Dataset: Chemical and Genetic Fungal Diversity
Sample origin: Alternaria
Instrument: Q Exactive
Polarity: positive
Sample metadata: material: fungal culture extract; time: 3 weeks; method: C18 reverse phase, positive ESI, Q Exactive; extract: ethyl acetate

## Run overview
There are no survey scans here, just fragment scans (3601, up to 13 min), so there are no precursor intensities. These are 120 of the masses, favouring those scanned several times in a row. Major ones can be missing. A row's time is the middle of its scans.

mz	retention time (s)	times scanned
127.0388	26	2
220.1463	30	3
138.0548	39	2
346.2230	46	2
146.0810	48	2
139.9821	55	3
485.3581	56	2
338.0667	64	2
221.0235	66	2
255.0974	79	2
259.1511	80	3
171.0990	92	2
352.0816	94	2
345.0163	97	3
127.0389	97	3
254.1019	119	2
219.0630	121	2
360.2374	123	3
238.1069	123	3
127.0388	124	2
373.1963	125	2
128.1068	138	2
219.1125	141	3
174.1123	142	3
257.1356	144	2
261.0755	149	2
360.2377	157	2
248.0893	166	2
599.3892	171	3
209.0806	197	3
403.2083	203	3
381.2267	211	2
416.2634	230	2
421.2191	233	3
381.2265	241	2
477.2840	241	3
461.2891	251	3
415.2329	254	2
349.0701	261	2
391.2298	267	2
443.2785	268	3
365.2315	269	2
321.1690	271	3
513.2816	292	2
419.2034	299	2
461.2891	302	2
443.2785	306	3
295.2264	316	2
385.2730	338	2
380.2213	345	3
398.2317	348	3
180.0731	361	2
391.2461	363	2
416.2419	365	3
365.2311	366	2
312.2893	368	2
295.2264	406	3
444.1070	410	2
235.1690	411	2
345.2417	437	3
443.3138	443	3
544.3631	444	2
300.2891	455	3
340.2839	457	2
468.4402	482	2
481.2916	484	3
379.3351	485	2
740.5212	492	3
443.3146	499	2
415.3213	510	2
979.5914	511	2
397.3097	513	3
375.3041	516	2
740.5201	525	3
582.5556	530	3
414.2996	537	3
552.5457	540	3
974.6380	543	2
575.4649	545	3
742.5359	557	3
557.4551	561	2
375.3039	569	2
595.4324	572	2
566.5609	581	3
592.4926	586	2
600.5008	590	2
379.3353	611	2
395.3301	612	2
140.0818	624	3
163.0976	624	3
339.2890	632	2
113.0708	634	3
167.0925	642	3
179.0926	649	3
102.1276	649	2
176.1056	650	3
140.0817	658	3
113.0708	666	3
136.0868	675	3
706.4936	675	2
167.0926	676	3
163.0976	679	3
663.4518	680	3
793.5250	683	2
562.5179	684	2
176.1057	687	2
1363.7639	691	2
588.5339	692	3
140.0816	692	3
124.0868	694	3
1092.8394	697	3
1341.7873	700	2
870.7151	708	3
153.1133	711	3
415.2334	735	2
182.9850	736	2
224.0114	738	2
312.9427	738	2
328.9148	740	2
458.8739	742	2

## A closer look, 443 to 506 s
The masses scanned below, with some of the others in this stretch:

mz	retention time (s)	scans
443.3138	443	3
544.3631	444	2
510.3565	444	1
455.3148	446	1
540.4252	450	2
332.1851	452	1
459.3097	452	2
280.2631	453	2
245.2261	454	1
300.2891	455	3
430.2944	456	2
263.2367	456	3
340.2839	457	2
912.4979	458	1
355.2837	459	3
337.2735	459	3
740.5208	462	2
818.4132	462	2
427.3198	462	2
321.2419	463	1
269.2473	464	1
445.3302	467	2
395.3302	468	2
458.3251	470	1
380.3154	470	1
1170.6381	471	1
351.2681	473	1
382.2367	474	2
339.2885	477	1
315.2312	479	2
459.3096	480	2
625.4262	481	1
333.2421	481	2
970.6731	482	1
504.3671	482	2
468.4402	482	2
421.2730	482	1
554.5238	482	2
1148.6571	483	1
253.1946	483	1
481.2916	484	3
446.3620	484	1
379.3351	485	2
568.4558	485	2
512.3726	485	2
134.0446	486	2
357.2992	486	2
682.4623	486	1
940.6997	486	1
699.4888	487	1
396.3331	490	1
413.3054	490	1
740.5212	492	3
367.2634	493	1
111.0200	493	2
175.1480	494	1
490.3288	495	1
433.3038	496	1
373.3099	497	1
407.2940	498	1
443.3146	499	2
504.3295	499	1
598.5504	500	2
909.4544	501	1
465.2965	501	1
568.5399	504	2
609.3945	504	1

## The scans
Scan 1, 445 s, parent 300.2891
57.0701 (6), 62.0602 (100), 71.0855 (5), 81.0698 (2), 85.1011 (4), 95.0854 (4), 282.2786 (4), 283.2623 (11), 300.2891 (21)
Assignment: C18H37NO2, seen as [M+H]+. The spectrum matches Palmitoylethanolamide, C(CCCCCCCC)CCCCCCC(=O)NCCO (MSI level 2). Lipid shorthand: NAE 16:0. Branching and double-bond position are not determined by this spectrum. Compound class: Organic acids and derivatives > Carboximidic acids and derivatives.
Peak formulas, by exact mass: 57.0701: C4H9+ | 62.0602: C2H8NO+ | 71.0855: C5H11+ | 81.0698: C6H9+ | 85.1011: C6H13+ | 95.0854: C7H11+ | 282.2786: C18H36NO+ (H2O lost) | 283.2623: C18H35O2+ (NH3 lost) | 300.2891: precursor

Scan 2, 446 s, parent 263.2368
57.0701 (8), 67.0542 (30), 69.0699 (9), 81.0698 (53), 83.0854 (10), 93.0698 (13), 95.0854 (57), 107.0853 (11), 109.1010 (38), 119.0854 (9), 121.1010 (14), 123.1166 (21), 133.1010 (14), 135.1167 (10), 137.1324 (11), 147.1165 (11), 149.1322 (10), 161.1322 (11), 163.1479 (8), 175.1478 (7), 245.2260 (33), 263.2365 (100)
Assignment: Ion formula C18H31O+; adduct and structure open. (p = 1.00). Class: Fatty Acyls.
Peak formulas, by exact mass: 57.0701: C4H9+ | 67.0542: C5H7+ | 69.0699: C5H9+ | 81.0698: C6H9+ | 83.0854: C6H11+ | 93.0698: C7H9+ | 95.0854: C7H11+ | 107.0853: C8H11+ | 109.1010: C8H13+ | 119.0854: C9H11+ | 123.1166: C9H15+ | 133.1010: C10H13+ | 135.1167: C10H15+ | 137.1324: C10H17+ | 147.1165: C11H15+ | 149.1322: C11H17+ | 161.1322: C12H17+ | 163.1479: C12H19+ | 175.1478: C13H19+ (C5H12O lost) | 245.2260: C18H29+ (H2O lost) | 263.2365: precursor

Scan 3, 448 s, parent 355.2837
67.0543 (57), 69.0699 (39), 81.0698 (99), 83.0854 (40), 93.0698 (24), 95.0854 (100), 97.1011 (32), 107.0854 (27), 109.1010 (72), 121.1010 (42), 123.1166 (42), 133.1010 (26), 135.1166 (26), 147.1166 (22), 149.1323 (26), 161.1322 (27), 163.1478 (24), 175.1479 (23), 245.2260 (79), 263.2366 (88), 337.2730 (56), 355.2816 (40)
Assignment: Ion C21H39O4+, likely [M+H]+ of C21H38O4; structure open. (p = 0.97).
Peak formulas, by exact mass: 67.0543: C5H7+ | 69.0699: C5H9+ | 81.0698: C6H9+ | 83.0854: C6H11+ | 93.0698: C7H9+ | 95.0854: C7H11+ | 97.1011: C7H13+ | 107.0854: C8H11+ | 109.1010: C8H13+ | 123.1166: C9H15+ | 133.1010: C10H13+ | 135.1166: C10H15+ | 147.1166: C11H15+ | 149.1323: C11H17+ | 161.1322: C12H17+ | 163.1478: C12H19+ | 175.1479: C13H19+ | 245.2260: C18H29+ | 263.2366: C18H31O+ (C3H8O3 lost) | 337.2730: C21H37O3+ (H2O lost) | 355.2816: precursor

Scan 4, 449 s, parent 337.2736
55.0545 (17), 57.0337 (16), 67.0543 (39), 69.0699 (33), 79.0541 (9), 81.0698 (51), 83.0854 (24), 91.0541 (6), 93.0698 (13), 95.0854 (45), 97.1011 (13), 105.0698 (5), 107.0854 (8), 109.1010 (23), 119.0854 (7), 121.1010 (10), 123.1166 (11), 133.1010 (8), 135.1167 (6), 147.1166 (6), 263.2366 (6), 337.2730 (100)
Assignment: Ion formula C21H37O3+; adduct and structure open. (p = 1.00).
Peak formulas, by exact mass: 55.0545: C4H7+ | 57.0337: C3H5O+ | 67.0543: C5H7+ | 69.0699: C5H9+ | 79.0541: C6H7+ | 81.0698: C6H9+ | 83.0854: C6H11+ | 91.0541: C7H7+ | 93.0698: C7H9+ | 95.0854: C7H11+ | 97.1011: C7H13+ | 105.0698: C8H9+ | 107.0854: C8H11+ | 109.1010: C8H13+ | 119.0854: C9H11+ | 123.1166: C9H15+ | 133.1010: C10H13+ | 135.1167: C10H15+ | 147.1166: C11H15+ | 263.2366: C18H31O+ (C3H6O2 lost) | 337.2730: precursor

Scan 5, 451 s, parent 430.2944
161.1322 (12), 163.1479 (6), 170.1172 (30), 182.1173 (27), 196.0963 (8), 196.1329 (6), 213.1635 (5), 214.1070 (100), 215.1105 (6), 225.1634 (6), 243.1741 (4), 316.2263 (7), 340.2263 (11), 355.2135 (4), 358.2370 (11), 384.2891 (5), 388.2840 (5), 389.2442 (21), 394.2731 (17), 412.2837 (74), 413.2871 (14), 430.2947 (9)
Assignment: C26H39NO4, [M+H]+, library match (level 2). SMILES C1C(C)CC2C=CC(C3(C)OC3C)C(C(=O)c3c(O)c(C(C)CC)n(C)c3O)C2C1C Regioisomers cannot be ruled out by MS2.
Peak formulas, by exact mass: 161.1322: C12H17+ | 163.1479: C12H19+ | 170.1172: C9H16NO2+ (*c1c(O)c(C(C)CC)n(C)c1O) | 182.1173: C10H16NO2+ | 196.0963: C10H14NO3+ (*C(=O)c1c(O)c(C(C)CC)n(C)c1O) | 196.1329: C11H18NO2+ | 213.1635: C16H21+ | 214.1070: C10H16NO4+ | 225.1634: C17H21+ | 243.1741: C17H23O+ | 316.2263: C20H30NO2+ | 340.2263: C22H30NO2+ (C4H10O2 lost) | 358.2370: C22H32NO3+ (*C1C=CC2CC(C)CC(C)C2C1C(=O)c1c(O)c(C(C)CC)n(C)c1O) | 384.2891: C25H38NO2+ (CH2O2 lost) | 388.2840: C24H38NO3+ (C2H2O lost) | 394.2731: C26H36NO2+ (2 H2O lost) | 412.2837: C26H38NO3+ (H2O lost) | 430.2947: precursor

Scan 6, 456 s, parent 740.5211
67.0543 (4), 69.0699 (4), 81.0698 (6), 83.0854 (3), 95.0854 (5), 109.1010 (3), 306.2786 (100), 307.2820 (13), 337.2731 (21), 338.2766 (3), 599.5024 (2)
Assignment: Ion C41H75NO8P+, likely [M+H]+ of C41H74NO8P; structure open. (p = 0.97). Class: Glycerophospholipids.
Peak formulas, by exact mass: 67.0543: C5H7+ | 81.0698: C6H9+ | 95.0854: C7H11+ | 306.2786: C20H36NO+ | 337.2731: C21H37O3+

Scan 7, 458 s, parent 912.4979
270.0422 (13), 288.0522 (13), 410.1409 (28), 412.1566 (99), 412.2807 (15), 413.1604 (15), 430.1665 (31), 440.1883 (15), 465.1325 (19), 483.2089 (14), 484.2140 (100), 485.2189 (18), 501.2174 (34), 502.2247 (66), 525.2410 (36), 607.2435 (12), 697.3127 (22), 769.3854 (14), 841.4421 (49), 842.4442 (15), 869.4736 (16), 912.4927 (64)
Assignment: Not annotated.

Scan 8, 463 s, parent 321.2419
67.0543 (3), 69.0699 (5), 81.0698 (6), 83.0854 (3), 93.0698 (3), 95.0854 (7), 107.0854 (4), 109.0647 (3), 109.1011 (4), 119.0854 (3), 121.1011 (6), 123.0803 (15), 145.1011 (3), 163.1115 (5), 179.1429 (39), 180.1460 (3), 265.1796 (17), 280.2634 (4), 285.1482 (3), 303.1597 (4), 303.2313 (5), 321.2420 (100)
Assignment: A weak lead: FA 20:4;O, C20H32O3, [M+H]+. (p = 0.52).
Peak formulas, by exact mass: 67.0543: C5H7+ | 69.0699: C5H9+ | 81.0698: C6H9+ | 83.0854: C6H11+ | 93.0698: C7H9+ | 95.0854: C7H11+ | 107.0854: C8H11+ | 109.0647: C7H9O+ | 109.1011: C8H13+ | 119.0854: C9H11+ | 123.0803: C8H11O+ | 145.1011: C11H13+ | 163.1115: C11H15O+ | 179.1429: C12H19O+ | 265.1796: C16H25O3+ (C4H8 lost) | 303.2313: C20H31O2+ (H2O lost) | 321.2420: precursor

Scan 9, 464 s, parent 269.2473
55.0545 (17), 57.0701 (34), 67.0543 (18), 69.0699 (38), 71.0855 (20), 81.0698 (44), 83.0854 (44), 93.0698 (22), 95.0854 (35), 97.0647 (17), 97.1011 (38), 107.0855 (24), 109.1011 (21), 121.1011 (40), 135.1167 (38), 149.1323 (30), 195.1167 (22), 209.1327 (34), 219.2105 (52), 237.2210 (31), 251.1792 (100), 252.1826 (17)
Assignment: Ion formula C17H33O2+; adduct and structure open. (p = 1.00). Class: Fatty Acyls.
Structure candidates for C17H34O3 [M+H-H2O]+, most likely first: methyl 7-hydroxyhexadecanoate, CCCCCCCCCC(O)CCCCCC(=O)OC, p=7% | methyl 10-hydroxyhexadecanoate, CCCCCCC(O)CCCCCCCCC(=O)OC, p=7% | methyl 8-hydroxyhexadecanoate, CCCCCCCCC(O)CCCCCCC(=O)OC, p=6% | methyl 6-hydroxyhexadecanoate, CCCCCCCCCCC(O)CCCCC(=O)OC, p=5% | methyl 9-hydroxyhexadecanoate, CCCCCCCC(O)CCCCCCCC(=O)OC, p=3% | none of these, p=72%
Peak formulas, by exact mass: 55.0545: C4H7+ | 57.0701: C4H9+ | 67.0543: C5H7+ | 69.0699: C5H9+ | 71.0855: C5H11+ | 81.0698: C6H9+ | 83.0854: C6H11+ | 93.0698: C7H9+ | 95.0854: C7H11+ | 97.0647: C6H9O+ | 97.1011: C7H13+ | 107.0855: C8H11+ | 109.1011: C8H13+ | 135.1167: C10H15+ | 219.2105: C16H27+ | 237.2210: C16H29O+ (CH4O lost)

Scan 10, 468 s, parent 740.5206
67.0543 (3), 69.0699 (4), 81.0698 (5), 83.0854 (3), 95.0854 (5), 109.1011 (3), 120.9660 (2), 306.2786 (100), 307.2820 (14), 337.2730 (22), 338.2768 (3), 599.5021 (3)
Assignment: Ion C41H75NO8P+, likely [M+H]+ of C41H74NO8P; structure open. (p = 0.96). Class: Glycerophospholipids.
Peak formulas, by exact mass: 81.0698: C6H9+ | 95.0854: C7H11+ | 306.2786: C20H36NO+ | 337.2730: C21H37O3+

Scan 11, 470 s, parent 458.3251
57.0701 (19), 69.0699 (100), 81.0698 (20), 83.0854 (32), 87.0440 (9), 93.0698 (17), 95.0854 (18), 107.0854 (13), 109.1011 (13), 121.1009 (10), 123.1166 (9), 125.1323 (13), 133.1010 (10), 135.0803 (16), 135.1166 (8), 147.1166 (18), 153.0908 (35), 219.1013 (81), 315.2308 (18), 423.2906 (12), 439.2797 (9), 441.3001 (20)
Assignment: Ion formula C28H44NO4+; adduct and structure open. (p = 0.99).
Peak formulas, by exact mass: 57.0701: C4H9+ | 69.0699: C5H9+ | 81.0698: C6H9+ | 83.0854: C6H11+ | 87.0440: C4H7O2+ | 93.0698: C7H9+ | 95.0854: C7H11+ | 107.0854: C8H11+ | 109.1011: C8H13+ | 123.1166: C9H15+ | 125.1323: C9H17+ | 133.1010: C10H13+ | 135.0803: C9H11O+ | 135.1166: C10H15+ | 147.1166: C11H15+ | 153.0908: C9H13O2+ | 219.1013: C13H15O3+ | 315.2308: C21H31O2+ | 441.3001: C28H41O4+ (NH3 lost)

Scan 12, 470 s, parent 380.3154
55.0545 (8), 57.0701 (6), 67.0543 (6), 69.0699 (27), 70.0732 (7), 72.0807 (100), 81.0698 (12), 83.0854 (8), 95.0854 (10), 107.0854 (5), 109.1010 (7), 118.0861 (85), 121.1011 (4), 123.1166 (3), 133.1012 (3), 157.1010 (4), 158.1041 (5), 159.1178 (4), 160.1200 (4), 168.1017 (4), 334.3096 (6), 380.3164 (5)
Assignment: Ion C23H42NO3+, likely [M+H]+ of C23H41NO3; structure open. (p = 0.94). Class: Carboxylic acids and derivatives.
Peak formulas, by exact mass: 55.0545: C4H7+ | 57.0701: C4H9+ | 67.0543: C5H7+ | 69.0699: C5H9+ | 72.0807: C4H10N+ | 81.0698: C6H9+ | 83.0854: C6H11+ | 95.0854: C7H11+ | 107.0854: C8H11+ | 109.1010: C8H13+ | 118.0861: C5H12NO2+ | 157.1010: C12H13+ | 168.1017: C9H14NO2+ | 334.3096: C22H40NO+ (CH2O2 lost) | 380.3164: precursor

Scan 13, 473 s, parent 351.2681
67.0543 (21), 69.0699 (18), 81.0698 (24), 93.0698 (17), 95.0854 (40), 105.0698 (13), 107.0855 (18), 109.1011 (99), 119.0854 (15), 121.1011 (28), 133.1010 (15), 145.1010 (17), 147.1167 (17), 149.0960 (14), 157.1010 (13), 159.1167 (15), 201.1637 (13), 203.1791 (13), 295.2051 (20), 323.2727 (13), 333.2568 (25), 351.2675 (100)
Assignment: Ion formula C25H35O+; adduct and structure open. (p = 1.00). Class: Prenol lipids.
Peak formulas, by exact mass: 67.0543: C5H7+ | 69.0699: C5H9+ | 81.0698: C6H9+ | 93.0698: C7H9+ | 95.0854: C7H11+ | 105.0698: C8H9+ | 107.0855: C8H11+ | 109.1011: C8H13+ | 119.0854: C9H11+ | 133.1010: C10H13+ | 145.1010: C11H13+ | 147.1167: C11H15+ | 149.0960: C10H13O+ | 157.1010: C12H13+ | 159.1167: C12H15+ | 201.1637: C15H21+ | 203.1791: C15H23+ | 295.2051: C21H27O+ (C4H8 lost) | 323.2727: C24H35+ (CO lost) | 333.2568: C25H33+ (H2O lost) | 351.2675: precursor

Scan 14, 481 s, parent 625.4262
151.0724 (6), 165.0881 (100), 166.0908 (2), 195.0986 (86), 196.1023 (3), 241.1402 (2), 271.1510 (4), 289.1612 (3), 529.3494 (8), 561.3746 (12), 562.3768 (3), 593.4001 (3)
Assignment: Unassigned.

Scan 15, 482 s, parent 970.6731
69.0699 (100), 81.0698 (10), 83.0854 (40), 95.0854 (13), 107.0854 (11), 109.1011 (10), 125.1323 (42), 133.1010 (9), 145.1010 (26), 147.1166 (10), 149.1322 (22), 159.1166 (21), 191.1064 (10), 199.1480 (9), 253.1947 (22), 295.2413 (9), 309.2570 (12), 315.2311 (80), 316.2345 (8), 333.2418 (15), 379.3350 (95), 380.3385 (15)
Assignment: By mass alone: 159.1166 C12H15+, 149.1322 C11H17+, 147.1166 C11H15+, 145.1010 C11H13+, 133.1010 C10H13+, 125.1323 C9H17+, 109.1011 C8H13+, 107.0854 C8H11+, 95.0854 C7H11+, 83.0854 C6H11+, 81.0698 C6H9+, 69.0699 C5H9+.

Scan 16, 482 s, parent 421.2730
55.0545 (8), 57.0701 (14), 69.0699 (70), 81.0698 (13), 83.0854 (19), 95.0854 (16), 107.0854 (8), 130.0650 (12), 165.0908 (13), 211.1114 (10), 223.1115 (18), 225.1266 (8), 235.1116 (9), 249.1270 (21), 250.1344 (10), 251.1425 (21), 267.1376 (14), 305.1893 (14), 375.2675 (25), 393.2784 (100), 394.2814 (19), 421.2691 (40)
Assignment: Ion formula probably C28H37O3+. (p = 0.56).
Peak formulas, by exact mass: 55.0545: C4H7+ | 57.0701: C4H9+ | 69.0699: C5H9+ | 81.0698: C6H9+ | 83.0854: C6H11+ | 95.0854: C7H11+ | 107.0854: C8H11+ | 165.0908: C10H13O2+ | 211.1114: C15H15O+ | 223.1115: C16H15O+ | 225.1266: C16H17O+ | 235.1116: C17H15O+ | 249.1270: C18H17O+ | 250.1344: C18H18O+• | 251.1425: C18H19O+ | 267.1376: C18H19O2+ | 305.1893: C22H25O+ | 375.2675: C27H35O+ (CH2O2 lost) | 393.2784: C27H37O2+ (CO lost) | 421.2691: precursor

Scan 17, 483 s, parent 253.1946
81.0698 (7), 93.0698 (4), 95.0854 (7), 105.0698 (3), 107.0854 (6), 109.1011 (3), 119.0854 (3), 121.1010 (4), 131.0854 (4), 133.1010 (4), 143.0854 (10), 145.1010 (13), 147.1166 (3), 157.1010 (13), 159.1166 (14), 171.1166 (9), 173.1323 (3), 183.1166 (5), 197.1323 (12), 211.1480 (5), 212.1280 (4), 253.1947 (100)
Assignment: Ion formula C19H25+; adduct and structure open. (p = 1.00).
Structure candidates, most likely first: Dehydroepiandrosterone, CC12CCC3C(CC=C4CC(O)CCC43C)C1CCC2=O as [M+H-2H2O]+, p=44% | Cc1ccc2c(c1)C(O)CC1C2CCC2(C)CCCC12 as [M+H-H2O]+, p=3% | none of these, p=53%
Peak formulas, by exact mass: 81.0698: C6H9+ | 93.0698: C7H9+ | 95.0854: C7H11+ | 105.0698: C8H9+ | 107.0854: C8H11+ | 109.1011: C8H13+ | 119.0854: C9H11+ | 131.0854: C10H11+ | 133.1010: C10H13+ | 143.0854: C11H11+ | 145.1010: C11H13+ | 147.1166: C11H15+ | 157.1010: C12H13+ (C7H12 lost) | 159.1166: C12H15+ (C7H10 lost) | 171.1166: C13H15+ (C6H10 lost) | 173.1323: C13H17+ (C6H8 lost) | 183.1166: C14H15+ (C5H10 lost) | 197.1323: C15H17+ (C4H8 lost) | 211.1480: C16H19+ (C3H6 lost) | 253.1947: precursor

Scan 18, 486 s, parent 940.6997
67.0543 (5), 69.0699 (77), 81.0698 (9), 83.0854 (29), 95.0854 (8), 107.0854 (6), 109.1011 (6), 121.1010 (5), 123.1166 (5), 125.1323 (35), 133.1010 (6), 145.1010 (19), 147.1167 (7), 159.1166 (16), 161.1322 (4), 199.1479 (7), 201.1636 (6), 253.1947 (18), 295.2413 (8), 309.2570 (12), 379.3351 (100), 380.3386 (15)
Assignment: By mass alone: 159.1166 C12H15+, 147.1167 C11H15+, 145.1010 C11H13+, 133.1010 C10H13+, 125.1323 C9H17+, 123.1166 C9H15+, 109.1011 C8H13+, 107.0854 C8H11+, 95.0854 C7H11+, 83.0854 C6H11+, 81.0698 C6H9+, 69.0699 C5H9+, 67.0543 C5H7+.

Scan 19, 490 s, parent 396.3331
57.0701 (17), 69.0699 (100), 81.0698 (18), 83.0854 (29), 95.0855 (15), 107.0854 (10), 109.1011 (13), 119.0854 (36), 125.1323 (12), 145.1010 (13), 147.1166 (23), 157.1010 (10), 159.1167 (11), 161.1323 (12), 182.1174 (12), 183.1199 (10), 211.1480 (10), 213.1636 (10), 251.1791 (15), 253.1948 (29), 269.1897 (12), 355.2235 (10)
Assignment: By mass alone: 161.1323 C12H17+, 159.1167 C12H15+, 157.1010 C12H13+, 147.1166 C11H15+, 145.1010 C11H13+, 125.1323 C9H17+, 119.0854 C9H11+, 109.1011 C8H13+, 107.0854 C8H11+, 95.0855 C7H11+, 83.0854 C6H11+, 81.0698 C6H9+, 69.0699 C5H9+, 57.0701 C4H9+.

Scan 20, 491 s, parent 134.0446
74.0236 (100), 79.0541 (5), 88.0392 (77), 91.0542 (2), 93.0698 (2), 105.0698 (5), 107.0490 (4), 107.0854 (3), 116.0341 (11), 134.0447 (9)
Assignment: C4H7NO4, seen as [M+H]+; assigned to Aspartic acid, NC(CC(=O)O)C(=O)O. (p = 0.96). Class: Carboxylic acids and derivatives.
Structure candidates for C4H7NO4 [M+H]+, most likely first: Aspartic acid, NC(CC(=O)O)C(=O)O, p=96% | none of these, p=4%
Peak formulas, by exact mass: 74.0236: C2H4NO2+ (C2H4O2 lost) | 88.0392: C3H6NO2+ (CH2O2 lost) | 116.0341: C4H6NO3+ (H2O lost) | 134.0447: precursor

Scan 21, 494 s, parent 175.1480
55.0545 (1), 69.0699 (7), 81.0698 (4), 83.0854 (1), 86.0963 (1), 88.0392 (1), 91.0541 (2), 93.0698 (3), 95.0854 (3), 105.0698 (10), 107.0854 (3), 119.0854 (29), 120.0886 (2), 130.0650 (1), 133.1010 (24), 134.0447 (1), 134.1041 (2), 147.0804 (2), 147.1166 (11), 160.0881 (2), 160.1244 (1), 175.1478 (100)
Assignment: Ion formula C13H19+; adduct and structure open. (p = 1.00).
Structure candidates for C13H20O [M+H-H2O]+, most likely first: 2,5,5-trimethyl-1,3,6,7-tetrahydronaphthalen-2-ol, CC1(O)CC=C2C(=CCCC2(C)C)C1, p=12% | CC1=CC2=CC(O)CC(C)(C)C2CC1 (in silico), p=3% | none of these, p=85%
Peak formulas, by exact mass: 55.0545: C4H7+ | 69.0699: C5H9+ | 81.0698: C6H9+ (C7H10 lost) | 91.0541: C7H7+ (C6H12 lost) | 93.0698: C7H9+ (C6H10 lost) | 95.0854: C7H11+ (C6H8 lost) | 105.0698: C8H9+ (C5H10 lost) | 107.0854: C8H11+ (C5H8 lost) | 119.0854: C9H11+ (C4H8 lost) | 133.1010: C10H13+ (C3H6 lost) | 147.1166: C11H15+ (C2H4 lost) | 175.1478: precursor

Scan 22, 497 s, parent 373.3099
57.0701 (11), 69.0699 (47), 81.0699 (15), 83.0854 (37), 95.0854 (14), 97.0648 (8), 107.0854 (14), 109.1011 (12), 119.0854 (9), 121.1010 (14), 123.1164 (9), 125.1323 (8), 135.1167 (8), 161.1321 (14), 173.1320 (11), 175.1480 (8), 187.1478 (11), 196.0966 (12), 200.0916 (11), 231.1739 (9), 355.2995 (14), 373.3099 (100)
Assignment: Ion formula C25H41O2+; adduct and structure open. (p = 0.97).
Peak formulas, by exact mass: 57.0701: C4H9+ | 69.0699: C5H9+ | 81.0699: C6H9+ | 83.0854: C6H11+ | 95.0854: C7H11+ | 97.0648: C6H9O+ | 107.0854: C8H11+ | 109.1011: C8H13+ | 119.0854: C9H11+ | 123.1164: C9H15+ | 125.1323: C9H17+ | 135.1167: C10H15+ | 161.1321: C12H17+ | 173.1320: C13H17+ | 175.1480: C13H19+ | 187.1478: C14H19+ | 231.1739: C16H23O+ | 355.2995: C25H39O+ (H2O lost) | 373.3099: precursor

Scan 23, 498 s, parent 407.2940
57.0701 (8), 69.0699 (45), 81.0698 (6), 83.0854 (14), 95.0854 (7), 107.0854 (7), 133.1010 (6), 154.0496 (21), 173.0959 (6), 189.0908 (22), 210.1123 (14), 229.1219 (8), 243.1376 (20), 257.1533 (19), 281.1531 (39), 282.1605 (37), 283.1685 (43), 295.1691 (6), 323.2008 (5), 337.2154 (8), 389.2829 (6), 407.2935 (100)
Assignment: Ion formula C28H39O2+; adduct and structure open. (p = 0.93).
Peak formulas, by exact mass: 57.0701: C4H9+ | 69.0699: C5H9+ | 81.0698: C6H9+ | 83.0854: C6H11+ | 95.0854: C7H11+ | 107.0854: C8H11+ | 133.1010: C10H13+ | 173.0959: C12H13O+ | 189.0908: C12H13O2+ | 229.1219: C15H17O2+ | 243.1376: C16H19O2+ | 257.1533: C17H21O2+ | 281.1531: C19H21O2+ | 282.1605: C19H22O2+• | 283.1685: C19H23O2+ | 295.1691: C20H23O2+ | 323.2008: C22H27O2+ (C6H12 lost) | 337.2154: C23H29O2+ (C5H10 lost) | 389.2829: C28H37O+ (H2O lost) | 407.2935: precursor

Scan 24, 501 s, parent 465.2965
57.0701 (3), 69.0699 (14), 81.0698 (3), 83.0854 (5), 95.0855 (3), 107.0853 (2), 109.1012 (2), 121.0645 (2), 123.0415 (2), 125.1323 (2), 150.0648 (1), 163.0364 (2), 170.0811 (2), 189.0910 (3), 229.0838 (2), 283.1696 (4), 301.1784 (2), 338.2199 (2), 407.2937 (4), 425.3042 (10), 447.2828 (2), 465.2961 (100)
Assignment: Ion C28H42NaO4+, likely [M+Na]+ of C28H42O4; structure open. (p = 0.93).
Peak formulas, by exact mass: 57.0701: C4H9+ | 69.0699: C5H9+ | 81.0698: C6H9+ | 83.0854: C6H11+ | 95.0855: C7H11+ | 107.0853: C8H11+ | 109.1012: C8H13+ | 121.0645: C8H9O+ | 123.0415: C5H8NaO2+ | 125.1323: C9H17+ | 163.0364: C7H8NaO3+ | 189.0910: C12H13O2+ | 229.0838: C12H14NaO3+ | 283.1696: C19H23O2+ | 407.2937: C28H39O2+ | 425.3042: C28H41O3+ (HNaO lost) | 465.2961: precursor

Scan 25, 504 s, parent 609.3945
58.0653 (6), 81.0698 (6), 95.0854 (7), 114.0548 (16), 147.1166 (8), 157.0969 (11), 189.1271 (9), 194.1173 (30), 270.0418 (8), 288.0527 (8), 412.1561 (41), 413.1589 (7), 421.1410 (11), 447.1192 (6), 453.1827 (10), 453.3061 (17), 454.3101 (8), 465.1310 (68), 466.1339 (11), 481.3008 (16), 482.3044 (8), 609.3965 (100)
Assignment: Ion C30H53N6O7+, likely [M+H]+ of C30H52N6O7; structure open.

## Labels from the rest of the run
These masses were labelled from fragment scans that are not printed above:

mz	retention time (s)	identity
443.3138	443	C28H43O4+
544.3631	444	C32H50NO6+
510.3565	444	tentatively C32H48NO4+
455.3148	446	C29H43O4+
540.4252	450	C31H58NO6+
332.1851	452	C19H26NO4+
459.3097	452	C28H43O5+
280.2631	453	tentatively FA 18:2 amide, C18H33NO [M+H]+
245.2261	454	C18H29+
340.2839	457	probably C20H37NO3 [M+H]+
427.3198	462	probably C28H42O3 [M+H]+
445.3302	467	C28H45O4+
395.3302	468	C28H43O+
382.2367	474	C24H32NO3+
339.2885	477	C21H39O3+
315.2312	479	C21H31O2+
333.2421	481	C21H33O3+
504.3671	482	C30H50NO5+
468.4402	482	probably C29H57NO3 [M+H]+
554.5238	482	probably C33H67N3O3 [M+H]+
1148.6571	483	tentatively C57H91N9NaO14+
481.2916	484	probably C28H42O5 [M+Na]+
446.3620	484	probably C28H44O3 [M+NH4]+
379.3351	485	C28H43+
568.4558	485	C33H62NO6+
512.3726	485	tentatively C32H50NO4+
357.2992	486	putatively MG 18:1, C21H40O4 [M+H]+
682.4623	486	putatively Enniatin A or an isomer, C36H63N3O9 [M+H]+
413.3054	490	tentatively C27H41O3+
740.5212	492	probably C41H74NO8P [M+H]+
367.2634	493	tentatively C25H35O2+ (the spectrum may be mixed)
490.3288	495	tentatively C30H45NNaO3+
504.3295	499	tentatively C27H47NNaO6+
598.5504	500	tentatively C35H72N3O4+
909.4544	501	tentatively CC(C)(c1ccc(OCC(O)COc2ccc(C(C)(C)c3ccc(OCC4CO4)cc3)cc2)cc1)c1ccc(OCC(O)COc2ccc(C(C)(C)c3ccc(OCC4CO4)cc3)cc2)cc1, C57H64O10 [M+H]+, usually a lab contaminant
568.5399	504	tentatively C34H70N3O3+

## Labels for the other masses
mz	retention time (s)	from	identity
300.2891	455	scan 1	putatively Palmitoylethanolamide or an isomer, C18H37NO2 [M+H]+
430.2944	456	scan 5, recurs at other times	putatively CCC(C)c1c(O)c(C(=O)C2C3C(C)CC(C)CC3C=CC2C2(C)OC2C)c(O)n1C, C26H39NO4 [M+H]+ (perhaps background, or a peak's tail)
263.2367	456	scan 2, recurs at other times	C18H31O+ (perhaps background, or a peak's tail)
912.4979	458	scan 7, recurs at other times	no label (perhaps background, or a peak's tail)
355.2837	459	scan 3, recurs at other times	probably C21H38O4 [M+H]+ (perhaps background, or a peak's tail)
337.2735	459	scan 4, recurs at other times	C21H37O3+ (perhaps background, or a peak's tail)
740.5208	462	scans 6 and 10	probably C41H74NO8P [M+H]+
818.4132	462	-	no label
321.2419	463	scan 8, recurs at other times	tentatively FA 20:4;O, C20H32O3 [M+H]+ (perhaps background, or a peak's tail)
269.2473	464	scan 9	C17H33O2+
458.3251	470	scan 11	C28H44NO4+
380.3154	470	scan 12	probably C23H41NO3 [M+H]+
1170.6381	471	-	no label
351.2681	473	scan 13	C25H35O+
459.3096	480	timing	probably [M+H]+ of the molecule that gives 481.2916 (C28H42O5)
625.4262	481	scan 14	no label
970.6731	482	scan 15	no label
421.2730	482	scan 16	tentatively C28H37O3+
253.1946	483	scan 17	C19H25+
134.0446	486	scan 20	Aspartic acid, C4H7NO4 [M+H]+
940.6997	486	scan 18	no label
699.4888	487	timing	probably [M+NH4]+ of the molecule that gives 682.4623 (putatively Enniatin A or an isomer)
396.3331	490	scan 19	no label
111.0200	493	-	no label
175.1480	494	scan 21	C13H19+
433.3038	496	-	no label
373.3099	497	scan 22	C25H41O2+
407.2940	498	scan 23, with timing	probably [M+H-2H2O]+ of the molecule that gives 465.2965 (C28H42O4)
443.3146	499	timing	probably [M+H]+ of the molecule that gives 465.2965 (C28H42O4)
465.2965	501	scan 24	probably C28H42O4 [M+Na]+
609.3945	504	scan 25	probably C30H52N6O7 [M+H]+

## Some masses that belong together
- At 484 s, 2 masses probably come from one molecule, C28H42O5: 481.2916 [M+Na]+ and 459.3096 [M+H]+.
- At 486 s, 2 masses probably come from one molecule, putatively Enniatin A or an isomer (C36H63N3O9): 682.4623 [M+H]+ and 699.4888 [M+NH4]+.
- At 501 s, 3 masses probably come from one molecule, C28H42O4: 465.2965 [M+Na]+, 443.3146 [M+H]+ and 407.2940 [M+H-2H2O]+.